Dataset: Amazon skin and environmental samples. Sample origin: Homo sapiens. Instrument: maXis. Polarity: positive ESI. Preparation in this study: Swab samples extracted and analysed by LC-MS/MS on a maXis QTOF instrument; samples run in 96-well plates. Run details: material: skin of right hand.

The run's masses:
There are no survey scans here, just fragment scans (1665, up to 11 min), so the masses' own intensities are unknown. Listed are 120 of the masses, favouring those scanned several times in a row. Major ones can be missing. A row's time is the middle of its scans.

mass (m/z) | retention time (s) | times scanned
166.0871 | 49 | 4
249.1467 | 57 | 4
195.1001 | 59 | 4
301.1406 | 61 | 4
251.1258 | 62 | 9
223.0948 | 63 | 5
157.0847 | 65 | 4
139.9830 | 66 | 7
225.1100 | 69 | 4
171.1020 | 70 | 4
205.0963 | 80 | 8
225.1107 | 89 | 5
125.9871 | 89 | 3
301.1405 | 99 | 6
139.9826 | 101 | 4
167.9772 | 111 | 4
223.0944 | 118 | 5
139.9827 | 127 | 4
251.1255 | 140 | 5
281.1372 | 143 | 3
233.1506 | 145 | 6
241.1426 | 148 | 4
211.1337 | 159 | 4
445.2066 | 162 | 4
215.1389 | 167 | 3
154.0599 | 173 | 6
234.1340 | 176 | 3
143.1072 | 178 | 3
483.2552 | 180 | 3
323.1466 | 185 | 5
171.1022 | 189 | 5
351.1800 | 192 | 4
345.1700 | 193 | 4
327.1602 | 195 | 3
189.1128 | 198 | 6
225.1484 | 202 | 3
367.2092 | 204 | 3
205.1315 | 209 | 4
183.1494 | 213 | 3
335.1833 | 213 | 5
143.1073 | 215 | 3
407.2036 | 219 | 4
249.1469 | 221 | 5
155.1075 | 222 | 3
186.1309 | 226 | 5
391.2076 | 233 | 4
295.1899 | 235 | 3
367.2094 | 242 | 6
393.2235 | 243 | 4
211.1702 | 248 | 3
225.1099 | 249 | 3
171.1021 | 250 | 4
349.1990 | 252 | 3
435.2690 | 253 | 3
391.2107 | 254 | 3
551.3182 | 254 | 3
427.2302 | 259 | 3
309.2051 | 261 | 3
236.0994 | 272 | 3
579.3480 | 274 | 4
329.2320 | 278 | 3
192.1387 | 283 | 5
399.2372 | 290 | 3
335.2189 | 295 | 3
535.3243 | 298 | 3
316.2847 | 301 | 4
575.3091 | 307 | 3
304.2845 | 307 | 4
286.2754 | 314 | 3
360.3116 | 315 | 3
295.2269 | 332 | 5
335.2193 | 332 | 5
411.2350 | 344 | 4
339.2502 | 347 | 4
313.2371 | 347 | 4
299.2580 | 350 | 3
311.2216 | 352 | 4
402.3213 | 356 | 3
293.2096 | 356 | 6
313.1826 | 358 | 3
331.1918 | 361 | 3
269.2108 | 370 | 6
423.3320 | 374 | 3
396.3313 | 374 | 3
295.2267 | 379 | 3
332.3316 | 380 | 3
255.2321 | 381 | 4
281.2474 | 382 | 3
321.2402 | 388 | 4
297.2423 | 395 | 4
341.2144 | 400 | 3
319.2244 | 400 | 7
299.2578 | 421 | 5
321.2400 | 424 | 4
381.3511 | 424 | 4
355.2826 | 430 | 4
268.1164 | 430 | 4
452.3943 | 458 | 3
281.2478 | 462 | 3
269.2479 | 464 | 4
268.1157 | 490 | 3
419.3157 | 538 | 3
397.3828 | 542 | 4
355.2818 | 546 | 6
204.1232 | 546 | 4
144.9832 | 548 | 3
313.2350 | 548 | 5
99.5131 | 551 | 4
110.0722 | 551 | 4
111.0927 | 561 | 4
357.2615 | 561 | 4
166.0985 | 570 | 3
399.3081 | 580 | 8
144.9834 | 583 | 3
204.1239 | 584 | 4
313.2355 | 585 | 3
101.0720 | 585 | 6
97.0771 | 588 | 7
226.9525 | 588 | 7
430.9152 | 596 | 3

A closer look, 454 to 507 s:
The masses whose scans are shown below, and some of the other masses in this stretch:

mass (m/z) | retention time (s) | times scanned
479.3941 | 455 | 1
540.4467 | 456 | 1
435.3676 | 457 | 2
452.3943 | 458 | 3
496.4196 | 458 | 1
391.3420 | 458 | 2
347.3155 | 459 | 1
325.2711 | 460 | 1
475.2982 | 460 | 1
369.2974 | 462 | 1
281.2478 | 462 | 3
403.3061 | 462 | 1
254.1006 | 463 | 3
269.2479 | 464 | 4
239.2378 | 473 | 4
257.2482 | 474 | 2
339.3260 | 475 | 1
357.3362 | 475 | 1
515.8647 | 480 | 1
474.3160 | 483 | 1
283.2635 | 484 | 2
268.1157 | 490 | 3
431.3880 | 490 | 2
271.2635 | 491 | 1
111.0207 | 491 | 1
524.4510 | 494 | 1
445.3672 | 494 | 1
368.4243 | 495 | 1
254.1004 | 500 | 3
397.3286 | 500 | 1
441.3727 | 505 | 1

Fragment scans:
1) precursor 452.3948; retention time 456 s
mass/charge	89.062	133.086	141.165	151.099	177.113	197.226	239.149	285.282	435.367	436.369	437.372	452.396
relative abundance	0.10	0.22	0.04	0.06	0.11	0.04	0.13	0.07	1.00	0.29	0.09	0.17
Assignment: Ion formula probably C24H54NO6+. Another ion of the same compound would help confirm this. Estimated probability 0.72.
Peaks:
  239.149 C10H23O6+
  435.367 C24H51O6+ (loss of NH3)
  452.396 C24H54NO6+ precursor

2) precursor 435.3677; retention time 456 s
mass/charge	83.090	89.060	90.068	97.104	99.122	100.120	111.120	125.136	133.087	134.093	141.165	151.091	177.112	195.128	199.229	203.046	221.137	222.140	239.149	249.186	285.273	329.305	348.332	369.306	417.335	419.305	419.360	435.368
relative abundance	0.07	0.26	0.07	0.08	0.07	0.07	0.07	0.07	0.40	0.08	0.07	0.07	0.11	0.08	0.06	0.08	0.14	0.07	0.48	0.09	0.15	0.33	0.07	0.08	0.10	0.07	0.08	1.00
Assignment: Likely formula C24H50O6 ([M+H]+, ion C24H51O6+).

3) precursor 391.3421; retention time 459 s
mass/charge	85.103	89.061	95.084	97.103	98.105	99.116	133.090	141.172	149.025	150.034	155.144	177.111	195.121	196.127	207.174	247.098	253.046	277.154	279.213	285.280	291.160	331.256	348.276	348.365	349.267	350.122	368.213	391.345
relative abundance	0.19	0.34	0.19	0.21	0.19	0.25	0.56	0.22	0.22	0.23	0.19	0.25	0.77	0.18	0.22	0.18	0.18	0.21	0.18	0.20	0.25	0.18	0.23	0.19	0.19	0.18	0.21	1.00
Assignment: Small ions: 155.144 C10H19O+, 89.061 C4H9O2+. Often a marker: 89.061 (polyethylene glycol unit); isomers are possible.

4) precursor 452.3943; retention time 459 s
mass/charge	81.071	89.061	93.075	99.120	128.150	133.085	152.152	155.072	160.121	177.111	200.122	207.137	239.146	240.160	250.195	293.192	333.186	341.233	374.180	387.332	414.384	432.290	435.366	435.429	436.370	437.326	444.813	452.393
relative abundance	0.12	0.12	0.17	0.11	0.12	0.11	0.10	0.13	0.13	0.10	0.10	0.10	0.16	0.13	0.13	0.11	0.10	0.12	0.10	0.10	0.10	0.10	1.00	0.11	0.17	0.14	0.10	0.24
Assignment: Elutes with scan 2, and the two masses fit one molecule, C24H50O6, as [M+H]+ there and [M+NH4]+ here. That would make the ion C24H54NO6+.

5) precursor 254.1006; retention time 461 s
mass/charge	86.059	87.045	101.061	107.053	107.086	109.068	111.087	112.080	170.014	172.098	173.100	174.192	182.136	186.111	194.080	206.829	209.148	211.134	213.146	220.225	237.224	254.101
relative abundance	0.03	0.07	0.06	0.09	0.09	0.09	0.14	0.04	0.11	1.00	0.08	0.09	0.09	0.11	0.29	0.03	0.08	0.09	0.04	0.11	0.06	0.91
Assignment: [M+Na]+ of C10H17NO5; best candidate, uncertain: 2-[acetyl(2-acetyloxyethyl)amino]ethyl acetate, CC(=O)OCCN(CCOC(C)=O)C(C)=O. A better scan would help confirm this. Estimated probability 0.53.
Possible structures for C10H17NO5 [M+Na]+ (probability):
  2-[acetyl(2-acetyloxyethyl)amino]ethyl acetate, CC(=O)OCCN(CCOC(C)=O)C(C)=O 53%
  none of these 47%
Peaks:
  107.086 C8H11+ (loss of C2H6NNaO5)
  172.098 C8H14NO3+ (loss of C2H3NaO2)
  186.111 C9H16NO3+ (loss of CHNaO2)
  194.080 C8H13NNaO3+ (loss of C2H4O2)
  254.101 C10H17NNaO5+ precursor

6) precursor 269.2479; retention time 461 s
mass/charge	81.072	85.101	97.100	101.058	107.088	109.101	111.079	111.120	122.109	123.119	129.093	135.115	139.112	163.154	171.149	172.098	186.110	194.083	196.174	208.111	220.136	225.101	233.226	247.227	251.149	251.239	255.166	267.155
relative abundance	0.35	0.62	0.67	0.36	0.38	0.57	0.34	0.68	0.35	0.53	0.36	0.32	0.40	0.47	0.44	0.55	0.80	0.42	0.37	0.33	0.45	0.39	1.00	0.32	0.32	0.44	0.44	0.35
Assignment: A weak lead: FA 17:1, C17H32O2, [M+H]+. Much of the strong signal is not assigned to this ion.

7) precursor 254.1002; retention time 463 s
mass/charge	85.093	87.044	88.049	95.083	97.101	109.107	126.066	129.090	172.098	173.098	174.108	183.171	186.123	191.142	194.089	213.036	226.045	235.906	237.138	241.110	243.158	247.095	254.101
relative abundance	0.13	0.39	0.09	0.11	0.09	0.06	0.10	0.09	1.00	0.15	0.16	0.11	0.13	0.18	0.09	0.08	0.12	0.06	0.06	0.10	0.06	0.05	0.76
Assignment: Ion formula probably C10H17NNaO5+. Estimated probability 0.52.
Possible structures for C10H17NO5 [M+Na]+ (probability):
  2-[acetyl(2-acetyloxyethyl)amino]ethyl acetate, CC(=O)OCCN(CCOC(C)=O)C(C)=O 46%
  none of these 54%
Peaks:
  87.044 C4H7O2+ (loss of C6H10NNaO3)
  97.101 C7H13+ (loss of C3H4NNaO5)
  129.090 C7H13O2+ (loss of C3H4NNaO3)
  172.098 C8H14NO3+ (loss of C2H3NaO2)
  254.101 C10H17NNaO5+ precursor

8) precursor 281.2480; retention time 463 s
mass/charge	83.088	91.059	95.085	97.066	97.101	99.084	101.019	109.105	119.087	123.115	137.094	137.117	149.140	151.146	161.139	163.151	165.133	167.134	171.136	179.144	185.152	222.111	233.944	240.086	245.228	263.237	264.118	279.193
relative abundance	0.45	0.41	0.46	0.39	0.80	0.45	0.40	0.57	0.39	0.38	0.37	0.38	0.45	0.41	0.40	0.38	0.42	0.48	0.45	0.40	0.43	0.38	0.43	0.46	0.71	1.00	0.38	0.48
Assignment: Composition C18H33O2+; not identified further. Much of the strong signal is not assigned to this ion.

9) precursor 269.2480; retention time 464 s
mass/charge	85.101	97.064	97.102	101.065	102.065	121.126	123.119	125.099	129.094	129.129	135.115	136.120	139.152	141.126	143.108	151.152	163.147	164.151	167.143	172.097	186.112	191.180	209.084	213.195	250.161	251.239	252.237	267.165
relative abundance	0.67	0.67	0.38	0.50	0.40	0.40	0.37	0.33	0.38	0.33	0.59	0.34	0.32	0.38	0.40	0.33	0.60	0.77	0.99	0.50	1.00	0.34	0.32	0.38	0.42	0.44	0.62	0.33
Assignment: Ion formula probably C17H33O2+. Much of the strong signal is not assigned to this ion.

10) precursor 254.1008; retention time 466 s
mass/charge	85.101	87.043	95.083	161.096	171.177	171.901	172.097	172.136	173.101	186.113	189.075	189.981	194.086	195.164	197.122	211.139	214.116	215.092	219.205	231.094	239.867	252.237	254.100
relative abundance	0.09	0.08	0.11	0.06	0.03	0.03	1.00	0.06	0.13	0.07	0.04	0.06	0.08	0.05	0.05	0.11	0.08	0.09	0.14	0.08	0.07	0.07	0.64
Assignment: Likely formula C10H17NO5 ([M+Na]+, ion C10H17NNaO5+). A better scan would help confirm this. Estimated probability 0.81.
Possible structures for C10H17NO5 [M+Na]+ (probability):
  2-[acetyl(2-acetyloxyethyl)amino]ethyl acetate, CC(=O)OCCN(CCOC(C)=O)C(C)=O 34%
  (2-acetamido-3-acetyloxybutyl) acetate, CC(=O)NC(COC(C)=O)C(C)OC(C)=O 3%
  none of these 63%
Peaks:
  85.101 C6H13+ (loss of C4H4NNaO5)
  87.043 C4H7O2+ (loss of C6H10NNaO3)
  172.097 C8H14NO3+ (loss of C2H3NaO2)
  186.113 C9H16NO3+ (loss of CHNaO2)
  189.075 C8H13O5+ (loss of C2H4NNa)
  215.092 C10H15O5+ (loss of H2NNa)
  254.100 C10H17NNaO5+ precursor

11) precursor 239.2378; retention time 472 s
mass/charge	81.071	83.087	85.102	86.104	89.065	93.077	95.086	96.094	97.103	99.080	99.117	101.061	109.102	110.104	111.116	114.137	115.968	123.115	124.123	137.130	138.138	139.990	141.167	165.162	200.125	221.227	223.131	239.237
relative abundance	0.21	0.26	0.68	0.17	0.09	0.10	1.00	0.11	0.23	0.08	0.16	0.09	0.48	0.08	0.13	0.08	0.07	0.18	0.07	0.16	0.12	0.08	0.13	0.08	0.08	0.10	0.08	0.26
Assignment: Likely formula C16H32O2 ([M+H-H2O]+, ion C16H31O+). Estimated probability 0.85. Class: Fatty Acyls. A better scan would help confirm this.
Possible structures for C16H32O2 [M+H-H2O]+ (probability):
  Palmitic acid, CCCCCCCCCCCCCCCC(=O)O 42%
  2,3-dimethyltetradecanoic acid, CCCCCCCCCCCC(C)C(C)C(=O)O 3%
  none of these 55%
Peaks:
  85.102 C6H13+ (loss of C10H18O)
  95.086 C7H11+ (loss of C9H20O)
  99.080 C6H11O+ (loss of C10H20)
  99.117 C7H15+ (loss of C9H16O)
  109.102 C8H13+ (loss of C8H18O)
  111.116 C8H15+ (loss of C8H16O)
  221.227 C16H29+ (loss of H2O)
  239.237 C16H31O+ precursor

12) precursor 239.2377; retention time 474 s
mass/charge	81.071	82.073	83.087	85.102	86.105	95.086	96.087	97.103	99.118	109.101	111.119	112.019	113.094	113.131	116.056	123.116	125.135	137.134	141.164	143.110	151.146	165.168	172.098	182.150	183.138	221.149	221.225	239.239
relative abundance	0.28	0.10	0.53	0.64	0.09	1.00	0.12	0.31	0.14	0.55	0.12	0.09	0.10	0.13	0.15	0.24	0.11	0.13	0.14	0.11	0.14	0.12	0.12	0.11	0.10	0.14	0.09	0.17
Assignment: [M+H-H2O]+ of C16H32O2; a weak lead is Palmitic acid, CCCCCCCCCCCCCCCC(=O)O or something close to it.

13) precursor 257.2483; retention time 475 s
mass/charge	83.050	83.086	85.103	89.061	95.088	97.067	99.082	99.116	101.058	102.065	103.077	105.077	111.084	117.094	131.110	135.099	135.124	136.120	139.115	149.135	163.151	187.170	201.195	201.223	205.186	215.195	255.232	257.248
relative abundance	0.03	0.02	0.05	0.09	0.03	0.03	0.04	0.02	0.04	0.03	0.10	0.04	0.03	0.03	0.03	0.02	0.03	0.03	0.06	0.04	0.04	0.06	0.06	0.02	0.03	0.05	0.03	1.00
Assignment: Ion formula probably C16H33O2+.

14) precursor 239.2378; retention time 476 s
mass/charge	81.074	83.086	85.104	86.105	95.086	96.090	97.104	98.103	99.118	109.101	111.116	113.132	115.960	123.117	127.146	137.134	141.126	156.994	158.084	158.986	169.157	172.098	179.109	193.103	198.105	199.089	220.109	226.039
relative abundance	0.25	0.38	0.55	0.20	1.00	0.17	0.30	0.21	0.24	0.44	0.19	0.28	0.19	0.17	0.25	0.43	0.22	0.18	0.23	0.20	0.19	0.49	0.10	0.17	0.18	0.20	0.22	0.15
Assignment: Ion formula probably C16H31O+. Much of the strong signal is not assigned to this ion.

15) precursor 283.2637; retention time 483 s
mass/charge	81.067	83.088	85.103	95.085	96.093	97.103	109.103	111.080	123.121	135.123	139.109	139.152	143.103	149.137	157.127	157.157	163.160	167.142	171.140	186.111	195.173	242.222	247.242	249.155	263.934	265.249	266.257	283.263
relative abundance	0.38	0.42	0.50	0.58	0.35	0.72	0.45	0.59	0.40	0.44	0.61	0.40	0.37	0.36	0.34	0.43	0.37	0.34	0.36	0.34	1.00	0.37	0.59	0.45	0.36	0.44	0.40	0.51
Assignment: Composition C18H35O2+; not identified further. Much of the strong signal is not assigned to this ion.

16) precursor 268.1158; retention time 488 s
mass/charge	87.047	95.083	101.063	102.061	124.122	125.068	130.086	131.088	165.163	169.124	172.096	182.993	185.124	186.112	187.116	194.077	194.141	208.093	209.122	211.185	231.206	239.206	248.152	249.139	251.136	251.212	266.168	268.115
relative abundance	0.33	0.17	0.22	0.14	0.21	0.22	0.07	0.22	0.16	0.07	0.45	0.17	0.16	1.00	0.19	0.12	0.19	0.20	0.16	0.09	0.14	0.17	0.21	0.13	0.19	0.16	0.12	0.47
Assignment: Ion formula probably C11H19NNaO5+.

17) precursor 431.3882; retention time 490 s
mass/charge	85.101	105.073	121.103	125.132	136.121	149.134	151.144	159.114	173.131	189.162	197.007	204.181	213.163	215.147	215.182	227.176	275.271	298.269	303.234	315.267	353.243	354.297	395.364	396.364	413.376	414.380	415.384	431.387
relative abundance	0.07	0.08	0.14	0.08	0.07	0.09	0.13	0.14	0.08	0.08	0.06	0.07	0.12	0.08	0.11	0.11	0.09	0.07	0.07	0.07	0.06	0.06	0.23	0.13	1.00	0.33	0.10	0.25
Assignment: Ion formula probably C29H51O2+. A better scan would help confirm this.

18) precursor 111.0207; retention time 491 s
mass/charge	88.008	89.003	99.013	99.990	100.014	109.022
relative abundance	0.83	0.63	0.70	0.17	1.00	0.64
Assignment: Likely formula C2H7O3P ([M+H]+, ion C2H8O3P+).

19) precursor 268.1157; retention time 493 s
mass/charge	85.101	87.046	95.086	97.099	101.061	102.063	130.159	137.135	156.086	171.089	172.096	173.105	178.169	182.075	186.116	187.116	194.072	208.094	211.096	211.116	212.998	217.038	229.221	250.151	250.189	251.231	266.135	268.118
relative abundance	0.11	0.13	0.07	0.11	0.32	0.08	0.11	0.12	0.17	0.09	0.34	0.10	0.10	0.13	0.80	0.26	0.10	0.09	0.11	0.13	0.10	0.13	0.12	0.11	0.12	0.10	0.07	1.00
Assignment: Mass differences fit C2H4O2 to 208.094. Small ions: 95.086 C7H11+, 85.101 C6H13+.

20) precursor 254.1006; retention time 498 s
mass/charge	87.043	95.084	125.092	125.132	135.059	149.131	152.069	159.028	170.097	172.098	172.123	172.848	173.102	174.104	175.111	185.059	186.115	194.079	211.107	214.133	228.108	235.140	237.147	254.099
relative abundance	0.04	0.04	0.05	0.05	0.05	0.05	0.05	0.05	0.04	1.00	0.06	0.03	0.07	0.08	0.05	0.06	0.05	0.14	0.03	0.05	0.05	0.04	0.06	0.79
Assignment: [M+Na]+ of C10H17NO5; best candidate, uncertain: 2-[acetyl(2-acetyloxyethyl)amino]ethyl acetate, CC(=O)OCCN(CCOC(C)=O)C(C)=O. A better scan would help confirm this. Estimated probability 0.54.
Possible structures for C10H17NO5 [M+Na]+ (probability):
  2-[acetyl(2-acetyloxyethyl)amino]ethyl acetate, CC(=O)OCCN(CCOC(C)=O)C(C)=O 54%
  none of these 46%
Peaks:
  152.069 C6H11NNaO2+ (loss of C4H6O3)
  159.028 C6H7O5+ (loss of C4H10NNa)
  172.098 C8H14NO3+ (loss of C2H3NaO2)
  194.079 C8H13NNaO3+ (loss of C2H4O2)
  254.099 C10H17NNaO5+ precursor

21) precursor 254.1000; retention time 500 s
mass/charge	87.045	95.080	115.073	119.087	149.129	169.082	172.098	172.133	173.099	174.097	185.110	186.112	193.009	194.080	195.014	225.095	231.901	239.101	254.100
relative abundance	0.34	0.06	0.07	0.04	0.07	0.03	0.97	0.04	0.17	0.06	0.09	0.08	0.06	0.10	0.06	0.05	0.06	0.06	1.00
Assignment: Composition C10H17NNaO5+; not identified further. A better scan would help confirm this.

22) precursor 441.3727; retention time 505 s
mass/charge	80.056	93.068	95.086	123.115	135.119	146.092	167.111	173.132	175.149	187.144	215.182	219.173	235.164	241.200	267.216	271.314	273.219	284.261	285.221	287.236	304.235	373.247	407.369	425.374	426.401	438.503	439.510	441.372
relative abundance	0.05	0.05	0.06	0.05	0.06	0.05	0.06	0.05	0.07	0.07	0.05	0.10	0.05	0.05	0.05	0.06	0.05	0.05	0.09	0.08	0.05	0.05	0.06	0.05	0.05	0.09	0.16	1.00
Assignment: Ion formula probably C30H49O2+.

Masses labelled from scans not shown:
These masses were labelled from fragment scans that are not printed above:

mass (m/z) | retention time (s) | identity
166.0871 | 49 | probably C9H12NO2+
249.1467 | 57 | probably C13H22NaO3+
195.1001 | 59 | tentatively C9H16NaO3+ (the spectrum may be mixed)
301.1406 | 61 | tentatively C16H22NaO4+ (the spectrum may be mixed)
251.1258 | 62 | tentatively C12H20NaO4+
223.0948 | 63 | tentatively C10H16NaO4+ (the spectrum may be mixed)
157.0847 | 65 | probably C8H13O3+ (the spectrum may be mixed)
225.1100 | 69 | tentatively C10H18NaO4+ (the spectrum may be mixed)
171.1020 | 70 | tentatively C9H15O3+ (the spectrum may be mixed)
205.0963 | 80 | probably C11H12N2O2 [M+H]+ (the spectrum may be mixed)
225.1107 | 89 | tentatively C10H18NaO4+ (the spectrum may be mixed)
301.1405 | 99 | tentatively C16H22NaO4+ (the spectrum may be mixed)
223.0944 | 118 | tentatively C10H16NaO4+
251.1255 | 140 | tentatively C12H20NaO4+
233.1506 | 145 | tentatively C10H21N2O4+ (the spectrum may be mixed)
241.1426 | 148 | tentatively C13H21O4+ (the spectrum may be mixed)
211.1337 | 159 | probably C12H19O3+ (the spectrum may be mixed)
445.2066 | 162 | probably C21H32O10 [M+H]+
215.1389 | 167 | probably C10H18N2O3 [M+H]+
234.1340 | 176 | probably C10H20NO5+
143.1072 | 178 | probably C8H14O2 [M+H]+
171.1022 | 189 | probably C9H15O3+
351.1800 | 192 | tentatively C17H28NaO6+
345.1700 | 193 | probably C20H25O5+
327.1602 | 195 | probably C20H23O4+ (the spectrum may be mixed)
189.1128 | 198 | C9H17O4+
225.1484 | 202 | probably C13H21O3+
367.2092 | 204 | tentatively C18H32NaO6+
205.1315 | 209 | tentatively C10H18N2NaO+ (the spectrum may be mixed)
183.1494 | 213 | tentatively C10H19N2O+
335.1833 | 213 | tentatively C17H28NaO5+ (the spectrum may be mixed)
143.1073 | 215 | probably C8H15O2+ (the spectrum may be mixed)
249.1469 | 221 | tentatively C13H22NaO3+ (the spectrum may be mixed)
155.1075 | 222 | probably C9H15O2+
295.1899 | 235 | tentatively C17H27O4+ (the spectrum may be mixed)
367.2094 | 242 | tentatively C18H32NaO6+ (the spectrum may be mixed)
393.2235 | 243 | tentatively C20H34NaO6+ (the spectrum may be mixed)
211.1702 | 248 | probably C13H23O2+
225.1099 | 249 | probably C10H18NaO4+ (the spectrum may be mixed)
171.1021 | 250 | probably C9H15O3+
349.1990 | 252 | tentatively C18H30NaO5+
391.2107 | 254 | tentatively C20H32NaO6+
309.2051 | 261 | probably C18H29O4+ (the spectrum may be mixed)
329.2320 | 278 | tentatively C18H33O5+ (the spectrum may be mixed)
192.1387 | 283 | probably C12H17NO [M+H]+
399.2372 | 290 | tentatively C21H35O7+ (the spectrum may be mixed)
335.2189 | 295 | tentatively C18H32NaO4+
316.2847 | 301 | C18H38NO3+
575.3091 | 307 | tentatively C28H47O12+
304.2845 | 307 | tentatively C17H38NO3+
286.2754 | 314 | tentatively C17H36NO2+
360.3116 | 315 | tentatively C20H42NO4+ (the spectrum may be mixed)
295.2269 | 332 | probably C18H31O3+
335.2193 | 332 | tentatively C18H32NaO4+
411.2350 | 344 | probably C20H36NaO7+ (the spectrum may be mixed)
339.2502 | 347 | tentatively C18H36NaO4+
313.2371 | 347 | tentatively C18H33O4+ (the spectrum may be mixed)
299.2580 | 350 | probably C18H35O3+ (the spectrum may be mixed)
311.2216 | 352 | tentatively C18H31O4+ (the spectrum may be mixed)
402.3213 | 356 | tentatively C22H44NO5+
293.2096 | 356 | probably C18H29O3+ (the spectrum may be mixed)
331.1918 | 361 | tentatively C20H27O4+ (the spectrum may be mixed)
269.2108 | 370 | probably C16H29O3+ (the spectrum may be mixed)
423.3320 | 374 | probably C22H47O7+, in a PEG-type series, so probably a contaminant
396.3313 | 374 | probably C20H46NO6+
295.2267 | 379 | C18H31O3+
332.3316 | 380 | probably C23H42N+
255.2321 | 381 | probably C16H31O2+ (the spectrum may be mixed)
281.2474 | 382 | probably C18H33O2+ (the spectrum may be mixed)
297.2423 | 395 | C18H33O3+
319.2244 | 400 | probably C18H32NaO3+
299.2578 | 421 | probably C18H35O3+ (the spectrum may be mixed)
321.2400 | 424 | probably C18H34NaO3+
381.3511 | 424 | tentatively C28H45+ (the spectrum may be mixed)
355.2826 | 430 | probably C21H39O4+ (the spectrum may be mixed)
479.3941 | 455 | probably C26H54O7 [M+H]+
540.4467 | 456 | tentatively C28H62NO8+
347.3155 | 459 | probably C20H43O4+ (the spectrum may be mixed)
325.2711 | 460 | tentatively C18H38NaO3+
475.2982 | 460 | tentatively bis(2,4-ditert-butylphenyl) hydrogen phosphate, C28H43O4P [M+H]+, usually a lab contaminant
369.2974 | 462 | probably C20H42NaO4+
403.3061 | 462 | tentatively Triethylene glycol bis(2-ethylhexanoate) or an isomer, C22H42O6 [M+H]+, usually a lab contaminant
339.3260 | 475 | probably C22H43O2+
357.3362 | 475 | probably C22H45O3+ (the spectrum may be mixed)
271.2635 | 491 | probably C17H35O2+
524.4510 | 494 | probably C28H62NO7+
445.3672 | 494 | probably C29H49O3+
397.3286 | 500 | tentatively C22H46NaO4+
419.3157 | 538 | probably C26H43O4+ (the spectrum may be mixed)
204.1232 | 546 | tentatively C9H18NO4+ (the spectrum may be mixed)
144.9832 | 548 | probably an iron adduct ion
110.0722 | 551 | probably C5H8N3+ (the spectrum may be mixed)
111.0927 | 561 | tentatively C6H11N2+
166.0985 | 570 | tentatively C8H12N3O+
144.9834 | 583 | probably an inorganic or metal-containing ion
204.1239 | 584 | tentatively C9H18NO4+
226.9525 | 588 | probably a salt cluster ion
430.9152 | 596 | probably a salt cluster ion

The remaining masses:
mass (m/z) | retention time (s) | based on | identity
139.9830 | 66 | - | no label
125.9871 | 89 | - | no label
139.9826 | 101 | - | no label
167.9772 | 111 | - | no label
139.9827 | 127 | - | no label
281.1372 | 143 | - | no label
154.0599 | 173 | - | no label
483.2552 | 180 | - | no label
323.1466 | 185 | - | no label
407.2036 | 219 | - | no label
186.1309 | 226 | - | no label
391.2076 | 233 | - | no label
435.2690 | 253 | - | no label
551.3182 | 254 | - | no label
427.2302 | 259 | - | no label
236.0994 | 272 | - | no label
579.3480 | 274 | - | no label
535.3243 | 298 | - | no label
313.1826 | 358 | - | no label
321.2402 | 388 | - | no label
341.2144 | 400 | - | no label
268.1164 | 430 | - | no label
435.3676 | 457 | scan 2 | probably C24H50O6 [M+H]+
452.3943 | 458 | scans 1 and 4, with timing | probably [M+NH4]+ of the molecule that gives 435.3676 (C24H50O6)
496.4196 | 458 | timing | probably [M+NH4]+ of the molecule that gives 479.3941 (C26H54O7)
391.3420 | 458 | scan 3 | no label
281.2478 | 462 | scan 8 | probably C18H33O2+ (the spectrum may be mixed)
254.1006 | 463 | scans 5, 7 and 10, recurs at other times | tentatively 2-[acetyl(2-acetyloxyethyl)amino]ethyl acetate, C10H17NO5 [M+Na]+, usually a lab contaminant (perhaps background, or a peak's tail)
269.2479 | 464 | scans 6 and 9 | tentatively FA 17:1, C17H32O2 [M+H]+ (the spectrum may be mixed)
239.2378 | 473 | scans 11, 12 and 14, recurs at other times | tentatively Palmitic acid or an isomer, C16H32O2 [M+H-H2O]+ (perhaps background, or a peak's tail)
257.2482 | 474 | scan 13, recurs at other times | tentatively C16H33O2+ (perhaps background, or a peak's tail)
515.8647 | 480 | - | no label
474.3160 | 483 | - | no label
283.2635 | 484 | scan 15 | probably C18H35O2+ (the spectrum may be mixed)
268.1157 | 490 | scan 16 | tentatively C11H19NNaO5+
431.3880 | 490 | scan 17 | tentatively C29H51O2+
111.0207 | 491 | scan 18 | probably C2H7O3P [M+H]+
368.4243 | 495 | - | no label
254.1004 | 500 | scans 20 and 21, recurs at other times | tentatively 2-[acetyl(2-acetyloxyethyl)amino]ethyl acetate, C10H17NO5 [M+Na]+, usually a lab contaminant (perhaps background, or a peak's tail)
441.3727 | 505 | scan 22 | tentatively C30H49O2+
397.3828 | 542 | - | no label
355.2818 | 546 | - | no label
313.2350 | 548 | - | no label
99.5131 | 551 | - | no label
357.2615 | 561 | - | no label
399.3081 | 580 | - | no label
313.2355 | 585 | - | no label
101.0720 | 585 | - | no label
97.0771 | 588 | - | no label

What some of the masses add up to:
- At 455 s, 2 masses probably come from one molecule, C26H54O7: 479.3941 [M+H]+ and 496.4196 [M+NH4]+.
- At 457 s, 2 masses probably come from one molecule, C24H50O6: 435.3676 [M+H]+ and 452.3943 [M+NH4]+.